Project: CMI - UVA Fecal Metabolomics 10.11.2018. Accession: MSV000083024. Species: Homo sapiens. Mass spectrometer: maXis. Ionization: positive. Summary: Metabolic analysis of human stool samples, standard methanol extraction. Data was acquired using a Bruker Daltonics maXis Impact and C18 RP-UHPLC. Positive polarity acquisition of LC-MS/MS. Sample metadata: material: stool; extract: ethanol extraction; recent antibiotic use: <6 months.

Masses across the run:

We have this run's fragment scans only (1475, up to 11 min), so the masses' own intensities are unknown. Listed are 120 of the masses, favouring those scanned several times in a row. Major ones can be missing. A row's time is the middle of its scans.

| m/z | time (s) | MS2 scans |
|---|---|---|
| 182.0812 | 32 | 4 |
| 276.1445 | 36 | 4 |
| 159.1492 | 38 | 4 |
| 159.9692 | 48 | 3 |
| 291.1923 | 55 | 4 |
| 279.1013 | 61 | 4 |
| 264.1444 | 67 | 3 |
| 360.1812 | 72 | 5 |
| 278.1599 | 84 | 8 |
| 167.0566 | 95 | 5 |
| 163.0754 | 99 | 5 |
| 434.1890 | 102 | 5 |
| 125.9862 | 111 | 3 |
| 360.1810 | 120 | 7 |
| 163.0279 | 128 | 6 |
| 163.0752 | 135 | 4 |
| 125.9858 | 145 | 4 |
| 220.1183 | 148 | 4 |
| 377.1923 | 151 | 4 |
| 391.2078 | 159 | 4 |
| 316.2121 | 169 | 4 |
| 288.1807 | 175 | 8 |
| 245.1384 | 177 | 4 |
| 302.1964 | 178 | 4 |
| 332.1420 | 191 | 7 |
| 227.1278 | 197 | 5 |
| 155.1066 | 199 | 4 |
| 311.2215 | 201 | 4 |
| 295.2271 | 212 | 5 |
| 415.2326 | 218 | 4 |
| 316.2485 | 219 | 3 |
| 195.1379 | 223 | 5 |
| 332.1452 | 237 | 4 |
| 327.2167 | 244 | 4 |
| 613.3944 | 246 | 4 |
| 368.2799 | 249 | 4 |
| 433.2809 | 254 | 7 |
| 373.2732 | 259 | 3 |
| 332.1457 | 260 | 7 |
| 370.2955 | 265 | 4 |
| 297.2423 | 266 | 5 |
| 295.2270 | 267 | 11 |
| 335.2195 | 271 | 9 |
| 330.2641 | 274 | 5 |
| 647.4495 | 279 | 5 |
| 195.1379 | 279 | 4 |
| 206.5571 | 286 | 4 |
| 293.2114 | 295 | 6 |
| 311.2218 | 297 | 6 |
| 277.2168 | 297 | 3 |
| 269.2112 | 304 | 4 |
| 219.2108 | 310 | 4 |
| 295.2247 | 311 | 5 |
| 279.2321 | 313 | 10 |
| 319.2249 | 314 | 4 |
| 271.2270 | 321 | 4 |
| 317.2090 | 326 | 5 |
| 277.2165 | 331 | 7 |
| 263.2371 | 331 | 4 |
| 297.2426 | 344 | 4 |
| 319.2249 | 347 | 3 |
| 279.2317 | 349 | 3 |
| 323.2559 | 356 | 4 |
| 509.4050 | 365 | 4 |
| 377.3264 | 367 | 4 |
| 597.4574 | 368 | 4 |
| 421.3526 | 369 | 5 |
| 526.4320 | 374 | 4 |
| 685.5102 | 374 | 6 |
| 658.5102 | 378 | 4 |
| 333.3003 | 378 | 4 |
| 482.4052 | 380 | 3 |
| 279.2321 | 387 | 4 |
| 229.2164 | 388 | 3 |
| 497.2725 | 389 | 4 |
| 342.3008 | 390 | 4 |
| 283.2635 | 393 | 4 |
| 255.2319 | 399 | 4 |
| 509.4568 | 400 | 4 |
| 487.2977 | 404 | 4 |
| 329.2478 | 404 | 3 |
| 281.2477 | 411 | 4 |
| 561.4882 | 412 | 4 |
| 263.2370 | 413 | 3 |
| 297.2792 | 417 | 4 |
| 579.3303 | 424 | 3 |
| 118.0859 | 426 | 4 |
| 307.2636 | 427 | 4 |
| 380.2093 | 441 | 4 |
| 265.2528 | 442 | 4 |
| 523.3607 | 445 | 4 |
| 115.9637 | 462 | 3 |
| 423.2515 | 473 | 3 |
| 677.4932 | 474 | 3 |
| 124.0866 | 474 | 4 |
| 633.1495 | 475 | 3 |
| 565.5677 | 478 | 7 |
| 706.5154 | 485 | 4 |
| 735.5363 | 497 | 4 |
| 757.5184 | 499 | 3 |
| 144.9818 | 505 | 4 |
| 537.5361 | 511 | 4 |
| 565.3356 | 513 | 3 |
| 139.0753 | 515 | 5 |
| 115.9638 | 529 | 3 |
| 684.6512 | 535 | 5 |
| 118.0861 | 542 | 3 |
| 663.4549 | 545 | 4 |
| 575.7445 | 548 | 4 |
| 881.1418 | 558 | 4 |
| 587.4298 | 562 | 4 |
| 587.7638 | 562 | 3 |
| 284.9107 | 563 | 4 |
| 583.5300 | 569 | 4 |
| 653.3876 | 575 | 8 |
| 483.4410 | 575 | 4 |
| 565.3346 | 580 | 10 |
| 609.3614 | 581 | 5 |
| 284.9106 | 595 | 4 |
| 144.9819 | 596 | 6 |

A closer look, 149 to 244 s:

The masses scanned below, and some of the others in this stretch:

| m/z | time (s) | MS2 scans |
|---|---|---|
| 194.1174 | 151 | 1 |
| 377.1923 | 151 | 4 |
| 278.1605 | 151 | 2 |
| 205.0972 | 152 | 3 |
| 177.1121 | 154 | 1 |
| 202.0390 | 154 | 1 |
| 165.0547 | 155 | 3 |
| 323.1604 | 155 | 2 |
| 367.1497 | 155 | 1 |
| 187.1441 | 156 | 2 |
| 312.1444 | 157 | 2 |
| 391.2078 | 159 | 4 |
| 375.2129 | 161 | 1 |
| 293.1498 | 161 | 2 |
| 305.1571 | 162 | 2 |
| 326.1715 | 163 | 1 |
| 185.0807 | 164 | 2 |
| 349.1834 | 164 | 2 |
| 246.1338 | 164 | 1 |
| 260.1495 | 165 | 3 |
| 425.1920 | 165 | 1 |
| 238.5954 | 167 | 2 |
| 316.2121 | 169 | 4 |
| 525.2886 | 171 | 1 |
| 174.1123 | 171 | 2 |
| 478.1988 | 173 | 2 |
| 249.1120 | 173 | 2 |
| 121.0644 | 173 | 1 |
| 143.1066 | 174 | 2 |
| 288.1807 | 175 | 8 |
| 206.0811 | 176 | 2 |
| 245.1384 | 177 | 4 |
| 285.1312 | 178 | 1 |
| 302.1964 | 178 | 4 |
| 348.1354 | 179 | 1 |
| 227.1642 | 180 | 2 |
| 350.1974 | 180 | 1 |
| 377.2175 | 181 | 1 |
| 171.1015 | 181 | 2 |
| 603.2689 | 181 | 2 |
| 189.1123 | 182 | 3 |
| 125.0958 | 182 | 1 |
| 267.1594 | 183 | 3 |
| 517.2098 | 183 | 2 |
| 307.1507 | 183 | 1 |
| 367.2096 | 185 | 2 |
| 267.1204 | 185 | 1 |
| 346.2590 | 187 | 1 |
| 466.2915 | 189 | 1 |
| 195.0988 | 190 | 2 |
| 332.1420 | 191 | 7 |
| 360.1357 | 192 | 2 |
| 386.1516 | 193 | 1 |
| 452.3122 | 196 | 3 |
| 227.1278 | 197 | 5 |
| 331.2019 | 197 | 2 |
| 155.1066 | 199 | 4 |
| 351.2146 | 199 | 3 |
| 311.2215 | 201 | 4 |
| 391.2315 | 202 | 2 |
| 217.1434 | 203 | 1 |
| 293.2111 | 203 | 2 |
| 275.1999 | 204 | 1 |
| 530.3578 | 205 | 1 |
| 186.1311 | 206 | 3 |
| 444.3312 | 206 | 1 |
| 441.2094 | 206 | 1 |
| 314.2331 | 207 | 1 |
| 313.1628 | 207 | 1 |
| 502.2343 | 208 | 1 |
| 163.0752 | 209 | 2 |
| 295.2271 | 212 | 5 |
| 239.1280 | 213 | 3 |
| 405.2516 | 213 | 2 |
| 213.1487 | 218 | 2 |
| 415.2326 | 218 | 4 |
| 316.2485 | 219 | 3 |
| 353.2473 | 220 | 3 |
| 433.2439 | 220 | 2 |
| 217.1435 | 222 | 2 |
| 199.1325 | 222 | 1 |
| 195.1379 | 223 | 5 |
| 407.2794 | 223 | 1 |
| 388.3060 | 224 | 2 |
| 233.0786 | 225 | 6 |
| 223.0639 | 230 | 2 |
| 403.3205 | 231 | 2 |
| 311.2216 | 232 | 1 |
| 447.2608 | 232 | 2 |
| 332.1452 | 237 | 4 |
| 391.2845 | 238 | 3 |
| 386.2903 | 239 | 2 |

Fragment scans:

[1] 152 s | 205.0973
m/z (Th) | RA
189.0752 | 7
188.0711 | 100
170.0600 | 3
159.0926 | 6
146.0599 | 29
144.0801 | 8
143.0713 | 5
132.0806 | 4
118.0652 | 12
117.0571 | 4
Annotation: Assigned product ions: 188.0711 C11H10NO2+, 146.0599 C9H8NO+. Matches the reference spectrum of Tryptophan. Formula C11H12N2O2, ion [M+H]+, structure NC(Cc1c[nH]c2ccccc12)C(=O)O. Alternative with the same formula: O=C(O)CNCc1c[nH]c2ccccc12. Class: Organoheterocyclic compounds / Indoles and derivatives.

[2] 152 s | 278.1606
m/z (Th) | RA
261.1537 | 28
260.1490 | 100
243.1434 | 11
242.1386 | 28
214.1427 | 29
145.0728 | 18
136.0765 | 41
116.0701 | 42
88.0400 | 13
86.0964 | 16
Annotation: Ion C12H24NO6+, likely [M+H]+ of C12H23NO6; structure open.

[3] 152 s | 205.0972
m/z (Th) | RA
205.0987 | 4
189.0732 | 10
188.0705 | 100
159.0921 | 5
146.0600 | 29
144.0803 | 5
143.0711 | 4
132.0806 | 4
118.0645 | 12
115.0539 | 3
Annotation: Tryptophan, C11H12N2O2, [M+H]+, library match (level 2). SMILES NC(Cc1c[nH]c2ccccc12)C(=O)O The spectrum does not separate it from O=C(O)CNCc1c[nH]c2ccccc12. Compound class: Organoheterocyclic compounds > Indoles and derivatives.

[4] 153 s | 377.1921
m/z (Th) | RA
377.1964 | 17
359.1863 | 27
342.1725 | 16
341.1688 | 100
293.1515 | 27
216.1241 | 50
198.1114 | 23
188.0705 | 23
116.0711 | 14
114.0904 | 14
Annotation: Fragment formulas: 341.1688 C16H25N2O6+, 198.1114 C10H16NO3+, 188.0705 C11H10NO2+, 114.0904 C6H12NO+. Ion C16H29N2O8+, likely [M+H]+ of C16H28N2O8; structure open. Likely class: Carboxylic acids and derivatives.

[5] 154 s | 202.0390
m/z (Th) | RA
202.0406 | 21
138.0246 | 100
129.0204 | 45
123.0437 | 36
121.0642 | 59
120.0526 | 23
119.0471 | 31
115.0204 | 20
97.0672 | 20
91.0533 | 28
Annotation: By mass alone: 123.0437 C7H7O2+.

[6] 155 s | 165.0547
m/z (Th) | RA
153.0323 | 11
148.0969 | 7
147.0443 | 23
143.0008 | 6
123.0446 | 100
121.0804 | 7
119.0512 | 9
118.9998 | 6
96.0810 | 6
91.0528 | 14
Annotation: Composition C9H9O3+; not identified further.

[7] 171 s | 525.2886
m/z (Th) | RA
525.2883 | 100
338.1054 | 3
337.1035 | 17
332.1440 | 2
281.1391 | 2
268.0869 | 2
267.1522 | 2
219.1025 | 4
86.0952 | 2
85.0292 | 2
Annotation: No confident match or formula.

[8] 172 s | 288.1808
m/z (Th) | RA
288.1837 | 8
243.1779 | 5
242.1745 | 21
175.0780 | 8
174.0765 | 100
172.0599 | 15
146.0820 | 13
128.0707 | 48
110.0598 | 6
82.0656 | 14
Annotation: Assigned product ions: 242.1745 C13H24NO3+, 174.0765 C7H12NO4+, 172.0599 C7H10NO4+, 128.0707 C6H10NO2+, 110.0598 C6H8NO+, 82.0656 C5H8N+. Ion C14H26NO5+, likely [M+H]+ of C14H25NO5; structure open. Likely class: Carboxylic acids and derivatives.

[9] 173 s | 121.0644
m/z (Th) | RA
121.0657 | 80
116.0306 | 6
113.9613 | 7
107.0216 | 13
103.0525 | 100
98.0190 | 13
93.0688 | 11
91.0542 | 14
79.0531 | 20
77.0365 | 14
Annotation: Losses from the precursor: H2O to 103.0525, CO to 93.0688, CH2O to 91.0542, C2H2O to 79.0531. Composition C8H9O+; not identified further. A better scan would help confirm this.

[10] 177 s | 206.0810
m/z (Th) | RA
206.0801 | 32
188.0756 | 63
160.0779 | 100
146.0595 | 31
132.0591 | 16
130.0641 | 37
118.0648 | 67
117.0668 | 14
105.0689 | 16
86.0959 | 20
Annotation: Losses from the precursor: C2H4O2 to 146.0595. Peaks explained: 146.0595 C9H8NO+, 130.0641 C9H8N+, 118.0648 C8H8N+, 105.0689 C8H9+. Ion C11H12NO3+, likely [M+H]+ of C11H11NO3; structure open.

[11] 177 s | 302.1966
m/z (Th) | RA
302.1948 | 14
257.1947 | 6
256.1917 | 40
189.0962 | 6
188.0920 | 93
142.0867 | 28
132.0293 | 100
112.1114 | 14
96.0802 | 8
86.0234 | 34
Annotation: Fragment formulas: 188.0920 C8H14NO4+, 142.0867 C7H12NO2+, 132.0293 C4H6NO4+, 112.1114 C7H14N+, 96.0802 C6H10N+, 86.0234 C3H4NO2+. Ion C15H28NO5+, likely [M+H]+ of C15H27NO5; structure open. Likely class: Carboxylic acids and derivatives.

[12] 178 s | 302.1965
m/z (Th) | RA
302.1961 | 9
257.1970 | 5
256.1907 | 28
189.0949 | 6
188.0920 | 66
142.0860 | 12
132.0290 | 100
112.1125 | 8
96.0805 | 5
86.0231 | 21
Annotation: Ion C15H28NO5+, likely [M+H]+ of C15H27NO5; structure open. Likely class: Carboxylic acids and derivatives.

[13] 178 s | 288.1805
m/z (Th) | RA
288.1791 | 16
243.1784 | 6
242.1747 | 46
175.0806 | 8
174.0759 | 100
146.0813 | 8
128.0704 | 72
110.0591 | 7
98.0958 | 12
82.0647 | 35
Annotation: Fragment formulas: 174.0759 C7H12NO4+, 128.0704 C6H10NO2+. Ion C14H26NO5+, likely [M+H]+ of C14H25NO5; structure open. Likely class: Carboxylic acids and derivatives.

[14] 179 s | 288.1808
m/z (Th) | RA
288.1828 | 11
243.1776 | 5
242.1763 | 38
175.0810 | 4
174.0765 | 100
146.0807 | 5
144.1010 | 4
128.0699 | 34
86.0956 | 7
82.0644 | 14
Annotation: Ion C14H26NO5+, likely [M+H]+ of C14H25NO5; structure open. Likely class: Carboxylic acids and derivatives.

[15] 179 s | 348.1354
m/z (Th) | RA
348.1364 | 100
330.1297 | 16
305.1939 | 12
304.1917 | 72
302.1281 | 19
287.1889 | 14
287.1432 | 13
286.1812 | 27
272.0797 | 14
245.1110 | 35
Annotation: Losses from the precursor: CH2O2 to 302.1281. Tentative composition C17H19FN3O4+.

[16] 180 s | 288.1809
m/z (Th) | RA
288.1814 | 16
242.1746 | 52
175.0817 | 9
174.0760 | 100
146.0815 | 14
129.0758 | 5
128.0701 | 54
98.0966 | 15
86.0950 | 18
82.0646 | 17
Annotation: Fragment formulas: 242.1746 C13H24NO3+, 174.0760 C7H12NO4+, 146.0815 C6H12NO3+, 128.0701 C6H10NO2+, 98.0966 C6H12N+, 82.0646 C5H8N+. Ion C14H26NO5+, likely [M+H]+ of C14H25NO5; structure open. Likely class: Carboxylic acids and derivatives.

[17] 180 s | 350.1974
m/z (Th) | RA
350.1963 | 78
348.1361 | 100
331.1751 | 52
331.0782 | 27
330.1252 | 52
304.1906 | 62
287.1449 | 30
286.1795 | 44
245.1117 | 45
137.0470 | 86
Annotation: Losses from the precursor: CH2O2 to 304.1906, CH2O2 + H2O to 286.1795.

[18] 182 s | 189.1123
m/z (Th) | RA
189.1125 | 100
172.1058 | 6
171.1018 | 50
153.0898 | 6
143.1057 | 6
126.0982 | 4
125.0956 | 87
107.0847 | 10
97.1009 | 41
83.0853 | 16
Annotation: Fragment formulas: 171.1018 C9H15O3+, 125.0956 C8H13O+. [M+H]+ of Azelaic acid (C9H16O4); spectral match. OC(=O)CCCCCCCC(=O)O. Belongs to Fatty Acyls.

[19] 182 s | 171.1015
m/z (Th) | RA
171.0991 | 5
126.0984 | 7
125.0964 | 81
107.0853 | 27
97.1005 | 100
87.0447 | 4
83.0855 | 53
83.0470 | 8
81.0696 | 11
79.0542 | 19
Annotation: Appears at about the same time as scan 18, and together they fit one molecule, C9H16O4, as [M+H]+ there and [M+H-H2O]+ here. That would make the ion C9H15O3+.
Ranked candidates for C9H14O3 [M+H]+:
3-butyl-3-methyloxolane-2,5-dione, CCCCC1(C)CC(=O)OC1=O 0.06
4-butyloxane-2,6-dione, CCCCC1CC(=O)OC(=O)C1 0.04
something else 0.90

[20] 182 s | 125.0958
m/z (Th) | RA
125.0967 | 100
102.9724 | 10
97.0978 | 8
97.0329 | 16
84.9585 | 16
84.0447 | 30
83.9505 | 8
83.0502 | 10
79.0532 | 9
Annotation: Losses from the precursor: C2H6O to 79.0532. Composition C8H13O+; not identified further. A better scan would help confirm this.

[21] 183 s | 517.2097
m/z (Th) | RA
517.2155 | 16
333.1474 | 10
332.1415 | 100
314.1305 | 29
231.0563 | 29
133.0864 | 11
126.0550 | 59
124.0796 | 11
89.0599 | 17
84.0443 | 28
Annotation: Losses from the precursor: C8H13NO5 to 314.1305. By mass alone: 126.0550 C6H8NO2+, 89.0599 C4H9O2+, 84.0443 C4H6NO+.

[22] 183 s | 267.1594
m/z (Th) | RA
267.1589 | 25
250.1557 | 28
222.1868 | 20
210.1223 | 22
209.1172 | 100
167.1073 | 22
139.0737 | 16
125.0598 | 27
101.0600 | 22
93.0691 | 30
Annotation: Composition C15H23O4+; not identified further.

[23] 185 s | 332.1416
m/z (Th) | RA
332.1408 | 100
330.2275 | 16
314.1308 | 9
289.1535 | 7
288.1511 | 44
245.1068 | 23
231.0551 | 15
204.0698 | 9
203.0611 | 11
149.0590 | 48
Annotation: Losses from the precursor: H2O to 314.1308, CO2 to 288.1511. Ion C17H19FN3O3+, likely [M+H]+ of C17H18FN3O3; structure open. Likely class: Quinolines and derivatives.

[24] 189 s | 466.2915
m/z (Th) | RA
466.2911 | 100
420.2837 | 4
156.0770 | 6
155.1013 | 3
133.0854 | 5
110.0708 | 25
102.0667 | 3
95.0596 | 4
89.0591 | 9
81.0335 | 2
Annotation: Candidate ion formulas, none certain: C24H40N3O6+ 0.61. If right, neutral C24H39N3O6, [M+H]+. Under C24H40N3O6+: fragment formulas: 420.2837 C23H38N3O4+, 156.0770 C6H10N3O2+, 110.0708 C5H8N3+.

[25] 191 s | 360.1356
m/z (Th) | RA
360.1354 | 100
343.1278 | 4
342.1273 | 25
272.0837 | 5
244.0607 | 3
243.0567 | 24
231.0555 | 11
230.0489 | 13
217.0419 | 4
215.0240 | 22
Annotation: Composition C18H19FN3O4+; not identified further. Likely class: Quinolines and derivatives.

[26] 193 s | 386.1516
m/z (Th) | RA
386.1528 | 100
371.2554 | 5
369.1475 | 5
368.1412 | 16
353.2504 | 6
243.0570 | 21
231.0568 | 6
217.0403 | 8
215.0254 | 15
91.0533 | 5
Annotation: Losses from the precursor: H2O to 368.1412.

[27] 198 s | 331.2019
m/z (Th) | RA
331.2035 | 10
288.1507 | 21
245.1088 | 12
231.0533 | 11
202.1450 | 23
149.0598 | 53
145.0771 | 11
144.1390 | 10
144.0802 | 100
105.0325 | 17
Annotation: Ion C19H27N2O3+, likely [M+H]+ of C19H26N2O3; structure open.

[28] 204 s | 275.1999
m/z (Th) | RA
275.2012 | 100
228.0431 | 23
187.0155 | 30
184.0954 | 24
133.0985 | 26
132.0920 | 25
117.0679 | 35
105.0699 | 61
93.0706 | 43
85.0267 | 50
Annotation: Tentative composition C18H27O2+. A better scan would help confirm this. Much of the strong signal is not assigned to this ion.

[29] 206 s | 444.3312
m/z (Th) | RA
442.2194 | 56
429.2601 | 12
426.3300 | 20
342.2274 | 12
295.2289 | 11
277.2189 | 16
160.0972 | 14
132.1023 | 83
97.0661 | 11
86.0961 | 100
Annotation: Tentative composition C24H46NO6+.

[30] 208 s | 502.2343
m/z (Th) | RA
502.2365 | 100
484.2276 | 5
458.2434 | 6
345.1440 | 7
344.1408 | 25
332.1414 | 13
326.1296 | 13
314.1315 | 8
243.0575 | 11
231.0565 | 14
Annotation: Losses from the precursor: CO2 to 458.2434. Candidate ion formulas, none certain: C24H37N3NaO5S+ 0.15; C19H41N3O8PS+ 0.09.

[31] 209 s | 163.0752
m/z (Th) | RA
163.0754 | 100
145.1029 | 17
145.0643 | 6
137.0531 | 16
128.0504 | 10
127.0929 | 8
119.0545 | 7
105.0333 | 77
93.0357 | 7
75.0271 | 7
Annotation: Composition C10H11O2+; not identified further. May be an in-source fragment.

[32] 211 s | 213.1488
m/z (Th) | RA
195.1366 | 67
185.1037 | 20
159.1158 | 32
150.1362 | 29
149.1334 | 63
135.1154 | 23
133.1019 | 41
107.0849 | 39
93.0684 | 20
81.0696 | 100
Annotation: Composition C12H21O3+; not identified further.

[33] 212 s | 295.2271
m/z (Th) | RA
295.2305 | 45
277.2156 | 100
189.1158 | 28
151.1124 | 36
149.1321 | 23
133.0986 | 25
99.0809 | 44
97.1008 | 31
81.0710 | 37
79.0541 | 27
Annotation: Composition C18H31O3+; not identified further.

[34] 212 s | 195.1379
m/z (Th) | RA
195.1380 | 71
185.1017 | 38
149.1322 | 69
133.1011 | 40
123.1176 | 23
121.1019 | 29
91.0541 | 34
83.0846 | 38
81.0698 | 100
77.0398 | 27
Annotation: Assigned product ions: 149.1322 C11H17+, 133.1011 C10H13+, 83.0846 C6H11+, 81.0698 C6H9+. Composition C12H19O2+; not identified further.
Ranked candidates for C12H18O2 [M+H]+:
Cnidilide, CCCCC1OC(=O)C2C=CCCC12 0.07
C=C(C)C1CC=C(C)C(OC(C)=O)C1 0.05
CCC=CCC1CCC2OC(=O)CC12 0.04
something else 0.84

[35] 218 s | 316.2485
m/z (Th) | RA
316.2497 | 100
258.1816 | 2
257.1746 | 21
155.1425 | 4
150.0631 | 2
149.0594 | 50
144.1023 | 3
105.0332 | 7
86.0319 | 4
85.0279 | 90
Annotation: Assigned product ions: 149.0594 C9H9O2+, 85.0279 C4H5O2+. CAR 10:0, C17H33NO4, [M+H]+; acylcarnitine by its class-specific fragments.

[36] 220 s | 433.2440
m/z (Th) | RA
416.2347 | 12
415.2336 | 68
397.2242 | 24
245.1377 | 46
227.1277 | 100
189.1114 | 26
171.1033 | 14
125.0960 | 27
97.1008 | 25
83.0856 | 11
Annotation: Tentative composition C21H37O9+.

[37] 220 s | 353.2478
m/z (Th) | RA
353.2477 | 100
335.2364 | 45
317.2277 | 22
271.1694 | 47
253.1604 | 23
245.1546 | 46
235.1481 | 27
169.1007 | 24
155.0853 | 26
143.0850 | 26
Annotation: Composition C24H33O2+; not identified further. Likely class: Steroids and steroid derivatives.

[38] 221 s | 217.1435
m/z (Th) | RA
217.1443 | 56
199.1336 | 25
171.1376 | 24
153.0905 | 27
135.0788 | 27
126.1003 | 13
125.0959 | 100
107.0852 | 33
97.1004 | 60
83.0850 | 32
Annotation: Assigned product ions: 125.0959 C8H13O+, 107.0852 C8H11+, 97.1004 C7H13+, 83.0850 C6H11+. Composition C11H21O4+; not identified further.

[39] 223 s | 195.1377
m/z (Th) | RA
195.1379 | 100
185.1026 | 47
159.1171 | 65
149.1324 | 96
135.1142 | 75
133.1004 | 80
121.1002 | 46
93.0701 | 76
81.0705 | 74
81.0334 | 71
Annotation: Fragments: 149.1324 C11H17+, 133.1004 C10H13+, 93.0701 C7H9+, 81.0705 C6H9+. Composition C12H19O2+; not identified further.

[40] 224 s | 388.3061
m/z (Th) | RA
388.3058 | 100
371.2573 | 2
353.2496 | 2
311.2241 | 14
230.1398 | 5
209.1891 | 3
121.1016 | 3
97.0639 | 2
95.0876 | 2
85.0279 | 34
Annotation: Fragments: 209.1891 C14H25O+, 85.0279 C4H5O2+. Lipid: CAR 14:0;O (C21H41NO5, [M+H]+).

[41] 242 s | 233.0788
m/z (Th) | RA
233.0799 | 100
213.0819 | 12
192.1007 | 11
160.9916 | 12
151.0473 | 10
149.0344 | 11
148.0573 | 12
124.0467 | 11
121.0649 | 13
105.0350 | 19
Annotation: By mass alone: 121.0649 C8H9O+.

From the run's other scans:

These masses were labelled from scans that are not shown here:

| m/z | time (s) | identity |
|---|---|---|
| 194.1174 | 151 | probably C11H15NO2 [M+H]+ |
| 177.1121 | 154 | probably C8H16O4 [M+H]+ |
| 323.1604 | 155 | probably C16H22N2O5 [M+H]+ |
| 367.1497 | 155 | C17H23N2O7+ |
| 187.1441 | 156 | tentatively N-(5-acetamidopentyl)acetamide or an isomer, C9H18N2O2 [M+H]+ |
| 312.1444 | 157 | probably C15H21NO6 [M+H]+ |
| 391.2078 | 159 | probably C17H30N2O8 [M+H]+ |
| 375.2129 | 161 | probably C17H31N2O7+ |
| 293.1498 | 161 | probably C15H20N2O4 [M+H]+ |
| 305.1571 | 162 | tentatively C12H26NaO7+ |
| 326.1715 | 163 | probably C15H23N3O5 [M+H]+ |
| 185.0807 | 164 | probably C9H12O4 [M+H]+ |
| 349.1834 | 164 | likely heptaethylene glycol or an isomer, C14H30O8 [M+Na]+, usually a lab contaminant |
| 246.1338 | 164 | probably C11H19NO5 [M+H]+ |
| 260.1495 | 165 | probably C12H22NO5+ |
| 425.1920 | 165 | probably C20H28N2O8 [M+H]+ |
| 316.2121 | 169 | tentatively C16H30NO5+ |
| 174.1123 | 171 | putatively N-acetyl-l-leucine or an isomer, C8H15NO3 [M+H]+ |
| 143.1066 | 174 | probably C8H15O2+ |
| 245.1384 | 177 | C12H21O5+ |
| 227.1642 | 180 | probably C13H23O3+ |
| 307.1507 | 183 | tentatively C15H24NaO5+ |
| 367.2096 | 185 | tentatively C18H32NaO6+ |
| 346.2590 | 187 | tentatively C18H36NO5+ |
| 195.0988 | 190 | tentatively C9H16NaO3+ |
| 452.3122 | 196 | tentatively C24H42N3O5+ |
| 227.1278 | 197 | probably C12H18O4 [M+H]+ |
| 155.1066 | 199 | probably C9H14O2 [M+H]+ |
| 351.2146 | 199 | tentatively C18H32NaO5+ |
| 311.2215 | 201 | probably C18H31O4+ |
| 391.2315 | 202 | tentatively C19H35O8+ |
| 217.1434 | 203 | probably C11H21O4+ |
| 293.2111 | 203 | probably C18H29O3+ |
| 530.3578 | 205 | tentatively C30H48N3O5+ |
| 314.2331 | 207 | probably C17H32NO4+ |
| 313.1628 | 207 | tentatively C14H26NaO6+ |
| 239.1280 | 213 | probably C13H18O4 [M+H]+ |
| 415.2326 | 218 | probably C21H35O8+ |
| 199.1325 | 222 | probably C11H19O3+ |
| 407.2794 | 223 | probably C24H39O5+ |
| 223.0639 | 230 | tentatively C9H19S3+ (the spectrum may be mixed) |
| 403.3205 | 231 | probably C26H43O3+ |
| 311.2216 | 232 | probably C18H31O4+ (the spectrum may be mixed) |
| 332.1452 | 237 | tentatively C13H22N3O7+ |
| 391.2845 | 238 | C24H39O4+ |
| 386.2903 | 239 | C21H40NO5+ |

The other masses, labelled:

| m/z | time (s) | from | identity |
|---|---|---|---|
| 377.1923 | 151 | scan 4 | probably C16H28N2O8 [M+H]+ |
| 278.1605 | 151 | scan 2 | probably C12H23NO6 [M+H]+ |
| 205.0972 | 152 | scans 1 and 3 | putatively Tryptophan or an isomer, C11H12N2O2 [M+H]+ |
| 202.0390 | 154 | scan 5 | no label |
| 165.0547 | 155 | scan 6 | C9H9O3+ |
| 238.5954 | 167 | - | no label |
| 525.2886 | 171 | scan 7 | no label |
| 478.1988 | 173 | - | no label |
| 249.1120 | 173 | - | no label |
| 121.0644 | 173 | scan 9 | probably C8H9O+ |
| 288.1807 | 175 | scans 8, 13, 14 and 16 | probably C14H25NO5 [M+H]+ |
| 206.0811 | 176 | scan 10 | probably C11H11NO3 [M+H]+ |
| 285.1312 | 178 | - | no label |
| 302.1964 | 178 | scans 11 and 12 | probably C15H27NO5 [M+H]+ |
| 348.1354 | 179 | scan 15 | tentatively C17H19FN3O4+ |
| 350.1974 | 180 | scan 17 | no label |
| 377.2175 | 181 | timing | probably [2M+H]+ of the molecule that gives 189.1123 (putatively Azelaic acid) |
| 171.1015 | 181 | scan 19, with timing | probably [M+H-H2O]+ of the molecule that gives 189.1123 (putatively Azelaic acid) |
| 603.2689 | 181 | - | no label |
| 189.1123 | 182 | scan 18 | putatively Azelaic acid, C9H16O4 [M+H]+ |
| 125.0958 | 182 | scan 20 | probably C8H13O+ |
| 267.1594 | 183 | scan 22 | C15H23O4+ |
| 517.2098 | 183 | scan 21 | no label |
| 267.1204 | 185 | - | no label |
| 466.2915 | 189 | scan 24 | no label |
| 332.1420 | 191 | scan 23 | probably C17H18FN3O3 [M+H]+ |
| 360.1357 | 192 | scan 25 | C18H19FN3O4+ |
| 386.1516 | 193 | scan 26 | no label |
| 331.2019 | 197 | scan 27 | probably C19H26N2O3 [M+H]+ |
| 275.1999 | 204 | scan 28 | tentatively C18H27O2+ (the spectrum may be mixed) |
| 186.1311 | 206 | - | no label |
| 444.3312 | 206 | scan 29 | tentatively C24H46NO6+ |
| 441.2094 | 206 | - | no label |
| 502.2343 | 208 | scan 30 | no label |
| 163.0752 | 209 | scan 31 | C10H11O2+ |
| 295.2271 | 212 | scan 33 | C18H31O3+ |
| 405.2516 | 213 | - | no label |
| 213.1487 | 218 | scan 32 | C12H21O3+ |
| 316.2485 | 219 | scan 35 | CAR 10:0, C17H33NO4 [M+H]+ |
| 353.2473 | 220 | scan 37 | C24H33O2+ |
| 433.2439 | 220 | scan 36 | tentatively C21H37O9+ |
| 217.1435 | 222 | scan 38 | C11H21O4+ |
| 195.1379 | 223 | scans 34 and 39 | C12H19O2+ |
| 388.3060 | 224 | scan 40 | CAR 14:0;O, C21H41NO5 [M+H]+ |
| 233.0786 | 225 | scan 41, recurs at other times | no label (perhaps background, or a peak's tail) |
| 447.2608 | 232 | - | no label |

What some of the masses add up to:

- At 182 s, 3 masses probably come from one molecule, putatively Azelaic acid (C9H16O4): 189.1123 [M+H]+, 171.1015 [M+H-H2O]+ and 377.2175 [2M+H]+.